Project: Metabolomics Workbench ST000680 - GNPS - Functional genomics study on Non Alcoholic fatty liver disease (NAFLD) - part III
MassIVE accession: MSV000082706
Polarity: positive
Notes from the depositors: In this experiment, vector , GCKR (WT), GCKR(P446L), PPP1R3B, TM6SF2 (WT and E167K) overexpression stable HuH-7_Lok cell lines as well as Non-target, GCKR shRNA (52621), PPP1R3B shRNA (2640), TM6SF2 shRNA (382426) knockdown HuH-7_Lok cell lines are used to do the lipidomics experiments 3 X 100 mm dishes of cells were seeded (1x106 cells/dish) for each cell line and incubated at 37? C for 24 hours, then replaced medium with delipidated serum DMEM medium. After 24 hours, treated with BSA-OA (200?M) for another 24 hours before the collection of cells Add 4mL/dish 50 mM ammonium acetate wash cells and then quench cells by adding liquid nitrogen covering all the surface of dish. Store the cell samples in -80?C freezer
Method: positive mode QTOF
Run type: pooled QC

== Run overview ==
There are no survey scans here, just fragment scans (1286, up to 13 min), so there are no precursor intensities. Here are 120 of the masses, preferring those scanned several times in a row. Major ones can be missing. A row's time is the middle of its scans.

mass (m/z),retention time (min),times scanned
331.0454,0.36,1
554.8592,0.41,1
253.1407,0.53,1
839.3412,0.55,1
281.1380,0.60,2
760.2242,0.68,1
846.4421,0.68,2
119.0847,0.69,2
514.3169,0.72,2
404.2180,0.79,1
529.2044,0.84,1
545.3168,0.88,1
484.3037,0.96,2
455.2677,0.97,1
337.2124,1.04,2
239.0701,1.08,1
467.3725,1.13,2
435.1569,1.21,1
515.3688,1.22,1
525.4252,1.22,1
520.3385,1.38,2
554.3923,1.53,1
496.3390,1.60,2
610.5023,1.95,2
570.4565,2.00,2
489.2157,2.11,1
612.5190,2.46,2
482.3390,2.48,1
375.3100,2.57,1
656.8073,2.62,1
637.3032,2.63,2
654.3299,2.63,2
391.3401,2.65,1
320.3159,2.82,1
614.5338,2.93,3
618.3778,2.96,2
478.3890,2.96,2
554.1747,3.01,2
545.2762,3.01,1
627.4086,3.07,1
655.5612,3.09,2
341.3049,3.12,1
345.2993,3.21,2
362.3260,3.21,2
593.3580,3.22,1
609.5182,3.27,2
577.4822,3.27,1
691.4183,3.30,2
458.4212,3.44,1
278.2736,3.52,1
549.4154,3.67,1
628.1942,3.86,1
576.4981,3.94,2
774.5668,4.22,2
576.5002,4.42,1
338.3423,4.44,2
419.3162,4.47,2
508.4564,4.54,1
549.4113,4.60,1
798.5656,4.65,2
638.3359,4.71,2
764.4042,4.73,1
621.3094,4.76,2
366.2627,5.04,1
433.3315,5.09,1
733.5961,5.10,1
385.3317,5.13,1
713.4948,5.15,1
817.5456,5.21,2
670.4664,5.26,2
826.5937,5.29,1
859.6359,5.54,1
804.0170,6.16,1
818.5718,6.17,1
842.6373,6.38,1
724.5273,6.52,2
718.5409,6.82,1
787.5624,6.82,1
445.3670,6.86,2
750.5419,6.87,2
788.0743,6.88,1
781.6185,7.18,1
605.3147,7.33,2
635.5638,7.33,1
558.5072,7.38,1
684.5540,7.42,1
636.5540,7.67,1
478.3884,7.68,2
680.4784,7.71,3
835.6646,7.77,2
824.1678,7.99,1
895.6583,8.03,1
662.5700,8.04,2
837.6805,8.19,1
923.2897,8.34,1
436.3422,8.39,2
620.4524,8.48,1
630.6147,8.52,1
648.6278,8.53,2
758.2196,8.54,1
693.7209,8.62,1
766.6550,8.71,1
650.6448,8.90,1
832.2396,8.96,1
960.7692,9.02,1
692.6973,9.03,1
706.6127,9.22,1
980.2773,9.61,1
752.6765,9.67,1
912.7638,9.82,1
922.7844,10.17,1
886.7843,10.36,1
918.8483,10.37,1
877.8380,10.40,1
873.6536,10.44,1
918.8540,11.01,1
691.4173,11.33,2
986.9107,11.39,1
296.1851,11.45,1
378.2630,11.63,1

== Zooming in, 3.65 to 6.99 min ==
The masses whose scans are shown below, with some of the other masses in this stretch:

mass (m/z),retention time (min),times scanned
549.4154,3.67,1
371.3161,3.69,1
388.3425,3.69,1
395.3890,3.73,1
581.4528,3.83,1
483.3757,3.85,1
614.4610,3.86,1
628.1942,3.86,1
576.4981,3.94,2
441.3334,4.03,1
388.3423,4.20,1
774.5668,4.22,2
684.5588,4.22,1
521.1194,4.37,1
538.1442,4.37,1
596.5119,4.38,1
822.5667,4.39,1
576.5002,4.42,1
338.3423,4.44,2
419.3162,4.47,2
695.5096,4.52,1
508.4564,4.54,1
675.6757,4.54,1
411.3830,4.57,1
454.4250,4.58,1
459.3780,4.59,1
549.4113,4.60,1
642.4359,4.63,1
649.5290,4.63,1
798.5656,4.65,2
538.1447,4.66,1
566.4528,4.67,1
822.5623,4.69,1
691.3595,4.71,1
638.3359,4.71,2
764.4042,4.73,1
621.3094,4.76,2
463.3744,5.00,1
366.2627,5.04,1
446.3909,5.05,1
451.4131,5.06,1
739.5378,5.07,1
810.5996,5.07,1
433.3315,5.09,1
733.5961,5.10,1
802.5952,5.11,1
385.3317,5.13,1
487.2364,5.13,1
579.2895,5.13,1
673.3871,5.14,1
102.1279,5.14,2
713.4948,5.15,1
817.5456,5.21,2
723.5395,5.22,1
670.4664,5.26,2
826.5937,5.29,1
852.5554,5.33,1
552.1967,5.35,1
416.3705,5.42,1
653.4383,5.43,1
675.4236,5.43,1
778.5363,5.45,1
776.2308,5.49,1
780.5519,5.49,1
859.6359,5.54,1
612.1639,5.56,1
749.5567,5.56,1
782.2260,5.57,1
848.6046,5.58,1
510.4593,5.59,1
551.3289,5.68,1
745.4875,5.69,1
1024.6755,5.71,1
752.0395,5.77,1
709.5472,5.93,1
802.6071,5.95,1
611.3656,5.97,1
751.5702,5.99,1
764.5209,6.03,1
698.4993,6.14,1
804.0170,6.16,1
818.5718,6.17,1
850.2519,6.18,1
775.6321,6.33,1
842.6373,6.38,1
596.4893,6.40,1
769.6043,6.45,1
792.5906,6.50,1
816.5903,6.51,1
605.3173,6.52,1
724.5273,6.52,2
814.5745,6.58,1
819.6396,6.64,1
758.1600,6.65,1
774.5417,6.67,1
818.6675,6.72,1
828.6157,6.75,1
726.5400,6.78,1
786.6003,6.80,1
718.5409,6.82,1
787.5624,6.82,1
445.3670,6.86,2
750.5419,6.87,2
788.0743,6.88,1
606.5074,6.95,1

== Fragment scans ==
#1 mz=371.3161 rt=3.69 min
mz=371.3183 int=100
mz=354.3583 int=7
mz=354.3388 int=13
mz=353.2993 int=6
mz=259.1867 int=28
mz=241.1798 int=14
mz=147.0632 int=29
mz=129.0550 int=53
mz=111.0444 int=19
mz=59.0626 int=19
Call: Fragments with one fitting formula: 129.0550 C6H9O3+, 111.0444 C6H7O2+. Formula: undetermined. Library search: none.

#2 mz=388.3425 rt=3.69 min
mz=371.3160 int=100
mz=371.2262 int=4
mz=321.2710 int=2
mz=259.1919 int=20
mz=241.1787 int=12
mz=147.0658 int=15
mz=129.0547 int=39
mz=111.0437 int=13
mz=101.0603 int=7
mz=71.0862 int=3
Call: Likely Di(2-ethylhexyl) adipate, CCCCC(CC)COC(=O)CCCCC(=O)OCC(CC)CCCC (C22H42O4, [M+NH4]+). Likely class: Fatty Acyls.
Peaks:
- m/z 371.3160 C22H43O4+
- m/z 147.0658 C6H11O4+
- m/z 129.0547 C6H9O3+
- m/z 111.0437 C6H7O2+
- m/z 101.0603 C5H9O2+
Possible structures for C22H42O4 [M+NH4]+ (probability):
- Di(2-ethylhexyl) adipate, CCCCC(CC)COC(=O)CCCCC(=O)OCC(CC)CCCC (0.85)
- Dioctyl adipate, CCCCCCCCOC(=O)CCCCC(=O)OCCCCCCCC (0.07)
- none of these (0.08)

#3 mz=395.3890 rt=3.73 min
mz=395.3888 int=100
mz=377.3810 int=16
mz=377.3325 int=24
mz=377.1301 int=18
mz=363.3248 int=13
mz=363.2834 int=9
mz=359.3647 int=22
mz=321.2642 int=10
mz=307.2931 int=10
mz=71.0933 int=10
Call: Formula: undetermined. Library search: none.

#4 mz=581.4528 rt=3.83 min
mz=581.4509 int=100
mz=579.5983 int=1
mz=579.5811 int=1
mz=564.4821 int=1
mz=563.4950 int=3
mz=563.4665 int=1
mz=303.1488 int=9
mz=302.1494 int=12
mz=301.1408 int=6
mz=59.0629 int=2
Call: C36H62NaO4+; most likely C36H62O4 as [M+Na]+. No structure assigned. This ion alone may not settle the call.
Peaks:
- m/z 581.4509 C36H62NaO4+ precursor
- m/z 302.1494 C16H23NaO4+•
- m/z 301.1408 C16H22NaO4+

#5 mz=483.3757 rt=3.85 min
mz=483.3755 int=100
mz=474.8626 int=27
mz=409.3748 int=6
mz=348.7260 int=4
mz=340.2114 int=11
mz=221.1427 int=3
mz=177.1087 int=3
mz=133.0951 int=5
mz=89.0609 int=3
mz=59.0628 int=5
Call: Precursor loses C2H2O3 to 409.3748. Formula: undetermined. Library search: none.

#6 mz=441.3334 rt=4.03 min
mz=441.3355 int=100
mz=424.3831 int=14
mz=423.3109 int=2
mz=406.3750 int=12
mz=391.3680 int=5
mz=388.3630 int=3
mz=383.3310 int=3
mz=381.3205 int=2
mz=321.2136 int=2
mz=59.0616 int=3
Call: Composition C27H46NaO3+; not identified further. This ion alone may not settle the call.

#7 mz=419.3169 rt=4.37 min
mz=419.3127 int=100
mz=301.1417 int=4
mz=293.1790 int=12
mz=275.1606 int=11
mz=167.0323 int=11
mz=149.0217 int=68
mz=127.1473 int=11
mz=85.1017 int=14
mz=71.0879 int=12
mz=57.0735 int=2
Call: Ion formula probably C26H43O4+. This spectrum alone may not be enough to confirm it.

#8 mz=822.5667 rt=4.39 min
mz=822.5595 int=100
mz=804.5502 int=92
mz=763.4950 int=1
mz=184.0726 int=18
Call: C46H81NO9P+; most likely C46H80NO9P as [M+H]+. No structure assigned.
Peaks:
- m/z 822.5595 C46H81NO9P+ precursor
- m/z 804.5502 C46H79NO8P+
- m/z 184.0726 C5H15NO4P+

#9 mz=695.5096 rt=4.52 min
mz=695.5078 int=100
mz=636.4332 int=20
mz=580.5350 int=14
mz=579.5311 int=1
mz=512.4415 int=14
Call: Lipid SM 32:2;O2 (C37H73N2O6P, [M+Na]+); chains and positions are not fixed.
Peaks:
- m/z 695.5078 C37H73N2NaO6P+ precursor
- m/z 636.4332 C34H64NNaO6P+
- m/z 512.4415 C32H59NNaO2+

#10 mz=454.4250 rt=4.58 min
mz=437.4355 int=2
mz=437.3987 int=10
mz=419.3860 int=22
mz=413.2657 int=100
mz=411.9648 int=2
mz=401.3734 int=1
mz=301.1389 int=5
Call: C28H56NO3+; most likely C28H52O3 as [M+NH4]+. No structure assigned. Much of the strong signal is not assigned to this ion.

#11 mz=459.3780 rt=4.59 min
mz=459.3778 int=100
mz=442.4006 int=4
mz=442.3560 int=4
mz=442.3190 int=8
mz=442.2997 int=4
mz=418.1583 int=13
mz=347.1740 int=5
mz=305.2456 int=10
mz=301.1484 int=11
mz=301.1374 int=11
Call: Ion formula probably C28H52NaO3+. This ion alone may not settle the call.

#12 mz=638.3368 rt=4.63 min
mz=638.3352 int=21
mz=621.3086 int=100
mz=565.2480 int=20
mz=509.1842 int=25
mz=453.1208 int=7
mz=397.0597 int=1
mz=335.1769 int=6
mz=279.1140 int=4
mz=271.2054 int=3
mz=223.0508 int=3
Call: Ion formula probably C33H54NO7P2+.
Peaks:
- m/z 638.3352 C33H54NO7P2+ precursor
- m/z 621.3086 C33H51O7P2+
- m/z 565.2480 C29H43O7P2+
- m/z 509.1842 C25H35O7P2+
- m/z 453.1208 C21H27O7P2+
- m/z 335.1769 C19H28O3P+
Possible structures for C33H50O7P2 [M+NH4]+ (probability):
- CC(C)(C)c1ccc(OP2OCC3(CO2)COP(=O)(Oc2ccc(C(C)(C)C)cc2C(C)(C)C)OC3)c(C(C)(C)C)c1 (0.39)
- none of these (0.61)

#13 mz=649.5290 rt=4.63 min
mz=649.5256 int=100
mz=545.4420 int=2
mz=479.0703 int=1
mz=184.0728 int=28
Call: C35H74N2O6P+; most likely C35H73N2O6P as [M+H]+. No structure assigned. Likely class: Sphingolipids.
Peaks:
- m/z 649.5256 C35H74N2O6P+ precursor
- m/z 545.4420 C30H62N2O4P+
- m/z 184.0728 C5H15NO4P+

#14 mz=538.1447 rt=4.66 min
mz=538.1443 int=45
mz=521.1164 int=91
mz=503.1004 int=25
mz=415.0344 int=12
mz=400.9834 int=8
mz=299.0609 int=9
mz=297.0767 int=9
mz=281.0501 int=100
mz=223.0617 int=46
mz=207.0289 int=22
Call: Likely siloxane background ion.

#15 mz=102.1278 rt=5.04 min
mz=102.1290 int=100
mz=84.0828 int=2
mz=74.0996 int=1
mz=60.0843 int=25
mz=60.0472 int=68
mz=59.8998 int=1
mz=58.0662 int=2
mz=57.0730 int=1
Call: Ion formula probably C6H16N+.

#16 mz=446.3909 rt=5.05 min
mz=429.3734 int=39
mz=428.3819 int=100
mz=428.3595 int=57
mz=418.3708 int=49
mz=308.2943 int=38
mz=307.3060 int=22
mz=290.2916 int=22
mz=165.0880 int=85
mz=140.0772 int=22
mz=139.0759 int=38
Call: Precursor loses H2O to 428.3819. Fragments with one fitting formula: 139.0759 C8H11O2+. Formula: undetermined. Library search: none.

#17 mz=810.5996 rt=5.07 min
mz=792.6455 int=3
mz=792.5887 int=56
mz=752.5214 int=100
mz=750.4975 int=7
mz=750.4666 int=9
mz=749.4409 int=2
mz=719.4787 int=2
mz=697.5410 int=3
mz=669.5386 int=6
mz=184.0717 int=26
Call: C46H85NO8P+; most likely C46H84NO8P as [M+H]+. No structure assigned. A better scan would help confirm this.
Peaks:
- m/z 792.5887 C46H83NO7P+
- m/z 752.5214 C42H75NO8P+
- m/z 669.5386 C43H74O3P+

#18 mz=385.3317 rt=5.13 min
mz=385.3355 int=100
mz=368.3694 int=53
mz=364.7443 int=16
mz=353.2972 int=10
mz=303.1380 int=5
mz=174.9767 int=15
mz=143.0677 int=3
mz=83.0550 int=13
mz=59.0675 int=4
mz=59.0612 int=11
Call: Fragments with one fitting formula: 59.0612 C2H7N2+. Formula: undetermined. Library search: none.

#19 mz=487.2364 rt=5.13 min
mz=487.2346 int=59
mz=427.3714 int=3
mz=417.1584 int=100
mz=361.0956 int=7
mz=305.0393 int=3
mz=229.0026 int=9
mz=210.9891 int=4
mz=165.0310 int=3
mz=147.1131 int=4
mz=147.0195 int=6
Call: C24H41O6P2+; most likely C24H40O6P2 as [M+H]+. No structure assigned.
Peaks:
- m/z 487.2346 C24H41O6P2+ precursor
- m/z 417.1584 C19H31O6P2+
- m/z 361.0956 C15H23O6P2+
- m/z 229.0026 C5H11O6P2+
- m/z 147.0195 C5H8O3P+
Possible structures for C24H40O6P2 [M+H]+ (probability):
- CC(C)(C)COP1OCC2(CO1)COP(Oc1ccc(C(C)(C)C)cc1C(C)(C)C)OC2 (in silico) (0.20)
- none of these (0.80)

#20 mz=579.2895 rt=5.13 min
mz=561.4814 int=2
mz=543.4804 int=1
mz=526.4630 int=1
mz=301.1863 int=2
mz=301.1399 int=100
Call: Composition C32H44NaO8+; not identified further.
Peaks:
- m/z 301.1399 C16H22NaO4+

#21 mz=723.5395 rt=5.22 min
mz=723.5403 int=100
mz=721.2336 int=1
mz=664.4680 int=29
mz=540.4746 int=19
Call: C39H77N2NaO6P+; most likely C39H77N2O6P as [M+Na]+. No structure assigned.
Peaks:
- m/z 723.5403 C39H77N2NaO6P+ precursor
- m/z 664.4680 C36H68NNaO6P+

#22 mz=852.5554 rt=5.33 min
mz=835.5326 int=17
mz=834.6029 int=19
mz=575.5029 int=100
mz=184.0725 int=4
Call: C43H83NO13P+; most likely C43H79O13P as [M+NH4]+. No structure assigned.
Peaks:
- m/z 835.5326 C43H80O13P+
- m/z 575.5029 C37H67O4+

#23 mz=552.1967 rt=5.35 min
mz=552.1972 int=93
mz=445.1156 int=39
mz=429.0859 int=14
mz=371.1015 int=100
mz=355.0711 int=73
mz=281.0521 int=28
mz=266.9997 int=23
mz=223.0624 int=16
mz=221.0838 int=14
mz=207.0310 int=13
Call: Formula: undetermined. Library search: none. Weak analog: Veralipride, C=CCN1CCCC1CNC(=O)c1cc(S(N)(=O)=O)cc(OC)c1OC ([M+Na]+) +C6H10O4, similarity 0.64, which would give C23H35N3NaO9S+.

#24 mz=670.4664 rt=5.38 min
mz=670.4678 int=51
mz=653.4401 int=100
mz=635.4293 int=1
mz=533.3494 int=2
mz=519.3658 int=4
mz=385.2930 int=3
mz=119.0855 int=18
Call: Ion formula probably C40H64NO7+.
Peaks:
- m/z 670.4678 C40H64NO7+ precursor
- m/z 653.4401 C40H61O7+
- m/z 519.3658 C31H51O6+
- m/z 119.0855 C9H11+

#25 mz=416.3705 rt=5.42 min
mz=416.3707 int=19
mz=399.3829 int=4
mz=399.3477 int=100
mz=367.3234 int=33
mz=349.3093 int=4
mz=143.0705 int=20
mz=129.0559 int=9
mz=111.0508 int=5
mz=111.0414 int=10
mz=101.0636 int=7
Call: C24H50NO4+; most likely C24H46O4 as [M+NH4]+. No structure assigned.
Peaks:
- m/z 416.3707 C24H50NO4+ precursor
- m/z 399.3477 C24H47O4+
- m/z 143.0705 C7H11O3+
Possible structures for C24H46O4 [M+NH4]+ (probability):
- 6-O-heptadecyl 1-O-methyl hexanedioate, CCCCCCCCCCCCCCCCCOC(=O)CCCCC(=O)OC (0.38)
- 6-octadecoxy-6-oxohexanoic acid, CCCCCCCCCCCCCCCCCCOC(=O)CCCCC(=O)O (0.03)
- none of these (0.59)

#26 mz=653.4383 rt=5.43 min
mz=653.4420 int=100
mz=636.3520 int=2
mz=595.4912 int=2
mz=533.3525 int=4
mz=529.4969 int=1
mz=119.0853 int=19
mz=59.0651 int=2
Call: Ion formula probably C40H61O7+. This ion alone may not settle the call.
Peaks:
- m/z 653.4420 C40H61O7+ precursor
- m/z 119.0853 C9H11+

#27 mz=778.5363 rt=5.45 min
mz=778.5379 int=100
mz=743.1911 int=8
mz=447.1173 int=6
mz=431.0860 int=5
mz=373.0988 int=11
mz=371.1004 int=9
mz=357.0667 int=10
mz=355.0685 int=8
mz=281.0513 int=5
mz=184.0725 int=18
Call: [M+H]+ of PC 36:6, C44H76NO8P (rule-based lipid annotation). Sum composition; the individual chains are not resolved.
Peaks:
- m/z 778.5379 C44H77NO8P+ precursor
- m/z 184.0725 C5H15NO4P+

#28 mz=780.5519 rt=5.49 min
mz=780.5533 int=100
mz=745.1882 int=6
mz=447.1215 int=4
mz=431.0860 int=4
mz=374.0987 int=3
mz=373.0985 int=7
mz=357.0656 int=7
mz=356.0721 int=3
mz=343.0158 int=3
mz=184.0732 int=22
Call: [M+H]+ of PC 36:5, C44H78NO8P (rule-based lipid annotation). Only the total of carbons and double bonds is known.
Peaks:
- m/z 780.5533 C44H79NO8P+ precursor
- m/z 374.0987 C15H21NO8P+
- m/z 184.0732 C5H15NO4P+

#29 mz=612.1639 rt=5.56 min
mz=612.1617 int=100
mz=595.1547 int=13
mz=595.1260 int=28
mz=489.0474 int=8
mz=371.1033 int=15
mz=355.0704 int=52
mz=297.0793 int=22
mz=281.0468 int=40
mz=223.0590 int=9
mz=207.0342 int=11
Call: Likely siloxane background ion.

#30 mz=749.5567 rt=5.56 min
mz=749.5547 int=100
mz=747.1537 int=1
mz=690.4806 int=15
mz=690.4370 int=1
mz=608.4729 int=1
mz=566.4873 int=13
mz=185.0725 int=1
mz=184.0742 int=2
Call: C41H79N2NaO6P+; most likely C41H79N2O6P as [M+Na]+. No structure assigned. Likely class: Sphingolipids.
Peaks:
- m/z 749.5547 C41H79N2NaO6P+ precursor
- m/z 690.4806 C38H70NNaO6P+

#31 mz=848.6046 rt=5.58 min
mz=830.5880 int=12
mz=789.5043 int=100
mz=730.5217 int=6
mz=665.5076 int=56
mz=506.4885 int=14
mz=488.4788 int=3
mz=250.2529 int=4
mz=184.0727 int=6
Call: Ion formula probably C45H86NO13+.

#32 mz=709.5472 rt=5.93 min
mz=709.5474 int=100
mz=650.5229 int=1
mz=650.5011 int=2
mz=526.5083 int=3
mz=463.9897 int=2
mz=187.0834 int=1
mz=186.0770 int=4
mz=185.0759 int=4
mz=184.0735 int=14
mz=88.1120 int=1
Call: Tentatively the lipid PC 29:0 (C37H74NO8P, [M+NH4]+).
Peaks:
- m/z 709.5474 C37H78N2O8P+ precursor
- m/z 187.0834 C4H16N2O4P+
- m/z 184.0735 C5H15NO4P+
- m/z 88.1120 C5H14N+

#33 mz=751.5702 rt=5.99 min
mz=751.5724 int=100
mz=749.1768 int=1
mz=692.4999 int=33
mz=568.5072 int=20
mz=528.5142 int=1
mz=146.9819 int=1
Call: Lipid SM 36:2;O2 (C41H81N2O6P, [M+Na]+); chains and positions are not fixed.
Peaks:
- m/z 751.5724 C41H81N2NaO6P+ precursor
- m/z 692.4999 C38H72NNaO6P+

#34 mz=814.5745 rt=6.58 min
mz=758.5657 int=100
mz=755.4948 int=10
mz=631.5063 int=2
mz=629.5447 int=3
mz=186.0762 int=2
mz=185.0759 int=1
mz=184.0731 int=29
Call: Ion formula probably C46H82NNaO7P+. This ion alone may not settle the call.

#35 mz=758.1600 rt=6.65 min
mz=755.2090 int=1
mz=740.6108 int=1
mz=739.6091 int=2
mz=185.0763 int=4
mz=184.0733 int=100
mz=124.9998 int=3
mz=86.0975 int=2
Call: Formula: undetermined. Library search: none.

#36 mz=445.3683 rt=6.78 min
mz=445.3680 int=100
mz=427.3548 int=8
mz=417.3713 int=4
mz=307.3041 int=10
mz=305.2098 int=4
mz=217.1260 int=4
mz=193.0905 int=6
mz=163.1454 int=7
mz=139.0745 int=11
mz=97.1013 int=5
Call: Ion formula probably C29H49O3+.

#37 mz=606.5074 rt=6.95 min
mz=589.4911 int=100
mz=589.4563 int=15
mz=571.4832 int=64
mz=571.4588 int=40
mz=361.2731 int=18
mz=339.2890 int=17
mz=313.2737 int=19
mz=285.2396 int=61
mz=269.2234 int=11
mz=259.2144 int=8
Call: Composition C37H68NO5+; not identified further.

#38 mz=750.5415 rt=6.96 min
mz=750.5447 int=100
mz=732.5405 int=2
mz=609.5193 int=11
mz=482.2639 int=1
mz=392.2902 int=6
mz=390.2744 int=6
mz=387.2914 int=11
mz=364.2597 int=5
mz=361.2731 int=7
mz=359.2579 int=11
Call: Lipid PE O-38:6 (C43H76NO7P, [M+H]+); chains and positions are not fixed.
Peaks:
- m/z 750.5447 C43H77NO7P+ precursor
- m/z 482.2639 C25H41NO6P+
- m/z 392.2902 C20H43NO4P+
- m/z 390.2744 C24H38O4+•
- m/z 364.2597 C18H39NO4P+
- m/z 361.2731 C23H37O3+
- m/z 359.2579 C23H35O3+

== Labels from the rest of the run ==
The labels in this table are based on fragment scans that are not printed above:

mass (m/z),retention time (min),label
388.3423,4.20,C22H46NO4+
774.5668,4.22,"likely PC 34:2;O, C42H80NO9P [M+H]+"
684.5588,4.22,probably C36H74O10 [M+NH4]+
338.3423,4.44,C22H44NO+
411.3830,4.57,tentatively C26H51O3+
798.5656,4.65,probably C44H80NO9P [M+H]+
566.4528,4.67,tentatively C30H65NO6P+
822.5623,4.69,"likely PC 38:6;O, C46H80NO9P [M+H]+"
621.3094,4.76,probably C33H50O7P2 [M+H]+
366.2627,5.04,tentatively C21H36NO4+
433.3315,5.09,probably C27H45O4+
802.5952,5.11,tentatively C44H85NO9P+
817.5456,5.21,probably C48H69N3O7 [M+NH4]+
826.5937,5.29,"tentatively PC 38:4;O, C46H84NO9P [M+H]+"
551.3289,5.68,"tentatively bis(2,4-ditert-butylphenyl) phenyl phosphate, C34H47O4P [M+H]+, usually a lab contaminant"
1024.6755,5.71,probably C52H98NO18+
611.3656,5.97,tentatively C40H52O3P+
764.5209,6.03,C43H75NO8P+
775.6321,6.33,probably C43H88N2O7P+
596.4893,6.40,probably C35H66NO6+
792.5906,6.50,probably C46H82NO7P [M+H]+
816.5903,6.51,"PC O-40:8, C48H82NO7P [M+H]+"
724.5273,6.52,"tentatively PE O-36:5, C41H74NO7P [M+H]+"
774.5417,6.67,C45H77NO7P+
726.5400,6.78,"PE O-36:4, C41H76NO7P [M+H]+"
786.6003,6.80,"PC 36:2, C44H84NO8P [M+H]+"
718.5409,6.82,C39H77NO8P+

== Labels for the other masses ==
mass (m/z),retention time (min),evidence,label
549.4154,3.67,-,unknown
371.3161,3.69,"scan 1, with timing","probably [M+H]+ of the molecule that gives 388.3425 (likely Di(2-ethylhexyl) adipate), usually a lab contaminant"
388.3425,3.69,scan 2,"likely Di(2-ethylhexyl) adipate, C22H42O4 [M+NH4]+, usually a lab contaminant"
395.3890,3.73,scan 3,unknown
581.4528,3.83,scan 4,probably C36H62O4 [M+Na]+
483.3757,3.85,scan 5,unknown
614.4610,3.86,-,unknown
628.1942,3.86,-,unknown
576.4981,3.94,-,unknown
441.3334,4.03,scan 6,probably C27H46NaO3+
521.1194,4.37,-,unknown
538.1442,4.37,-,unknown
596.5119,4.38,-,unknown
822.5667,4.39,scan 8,probably C46H80NO9P [M+H]+
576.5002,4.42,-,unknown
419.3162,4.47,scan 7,tentatively C26H43O4+
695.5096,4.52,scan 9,"SM 32:2;O2, C37H73N2O6P [M+Na]+"
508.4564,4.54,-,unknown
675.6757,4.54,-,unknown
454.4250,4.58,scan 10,probably C28H52O3 [M+NH4]+ (the spectrum may be mixed)
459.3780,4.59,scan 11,tentatively C28H52NaO3+
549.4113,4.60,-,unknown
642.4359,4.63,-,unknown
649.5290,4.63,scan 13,probably C35H73N2O6P [M+H]+
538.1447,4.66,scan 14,probably a siloxane background ion
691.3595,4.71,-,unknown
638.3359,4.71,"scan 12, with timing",probably [M+NH4]+ of the molecule that gives 621.3094 (C33H50O7P2)
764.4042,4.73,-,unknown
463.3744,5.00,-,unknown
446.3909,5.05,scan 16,unknown
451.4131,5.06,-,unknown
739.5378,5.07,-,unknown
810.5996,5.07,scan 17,probably C46H84NO8P [M+H]+
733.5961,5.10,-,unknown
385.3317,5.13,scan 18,unknown
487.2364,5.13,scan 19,probably C24H40O6P2 [M+H]+
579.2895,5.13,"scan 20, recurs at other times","C32H44NaO8+ (perhaps background, or a peak's tail)"
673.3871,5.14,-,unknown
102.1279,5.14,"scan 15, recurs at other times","tentatively C6H16N+ (perhaps background, or a peak's tail)"
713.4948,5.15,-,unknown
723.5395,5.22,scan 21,probably C39H77N2O6P [M+Na]+
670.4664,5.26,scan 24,tentatively C40H64NO7+
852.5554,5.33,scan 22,probably C43H79O13P [M+NH4]+
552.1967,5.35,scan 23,unknown
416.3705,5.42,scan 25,probably C24H46O4 [M+NH4]+
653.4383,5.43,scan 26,tentatively C40H61O7+
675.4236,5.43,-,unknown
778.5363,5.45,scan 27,"PC 36:6, C44H76NO8P [M+H]+"
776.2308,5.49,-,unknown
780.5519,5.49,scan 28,"PC 36:5, C44H78NO8P [M+H]+"
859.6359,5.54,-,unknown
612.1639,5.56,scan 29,probably a siloxane background ion
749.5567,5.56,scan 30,probably C41H79N2O6P [M+Na]+
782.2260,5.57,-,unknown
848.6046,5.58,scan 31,tentatively C45H86NO13+
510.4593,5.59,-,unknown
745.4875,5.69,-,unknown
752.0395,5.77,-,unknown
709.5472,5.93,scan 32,"tentatively PC 29:0, C37H74NO8P [M+NH4]+"
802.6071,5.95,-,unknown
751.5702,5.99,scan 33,"SM 36:2;O2, C41H81N2O6P [M+Na]+"
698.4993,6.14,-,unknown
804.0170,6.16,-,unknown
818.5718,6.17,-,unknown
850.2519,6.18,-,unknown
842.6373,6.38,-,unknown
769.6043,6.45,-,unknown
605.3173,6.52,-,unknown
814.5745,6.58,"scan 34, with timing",probably [M+Na]+ of the molecule that gives 792.5906 (C46H82NO7P)
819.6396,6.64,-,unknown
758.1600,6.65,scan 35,unknown
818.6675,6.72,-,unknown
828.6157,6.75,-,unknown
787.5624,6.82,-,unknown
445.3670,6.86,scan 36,tentatively C29H49O3+
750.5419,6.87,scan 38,"PE O-38:6, C43H76NO7P [M+H]+"
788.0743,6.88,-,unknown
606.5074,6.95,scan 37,probably C37H68NO5+

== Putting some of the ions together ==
- At 3.69 min, 2 masses probably come from one molecule, likely Di(2-ethylhexyl) adipate (C22H42O4), usually a lab contaminant: 388.3425 [M+NH4]+ and 371.3161 [M+H]+.
- At 4.76 min, 2 masses probably come from one molecule, C33H50O7P2: 621.3094 [M+H]+ and 638.3359 [M+NH4]+.
- At 6.50 min, 2 masses probably come from one molecule, C46H82NO7P: 792.5906 [M+H]+ and 814.5745 [M+Na]+.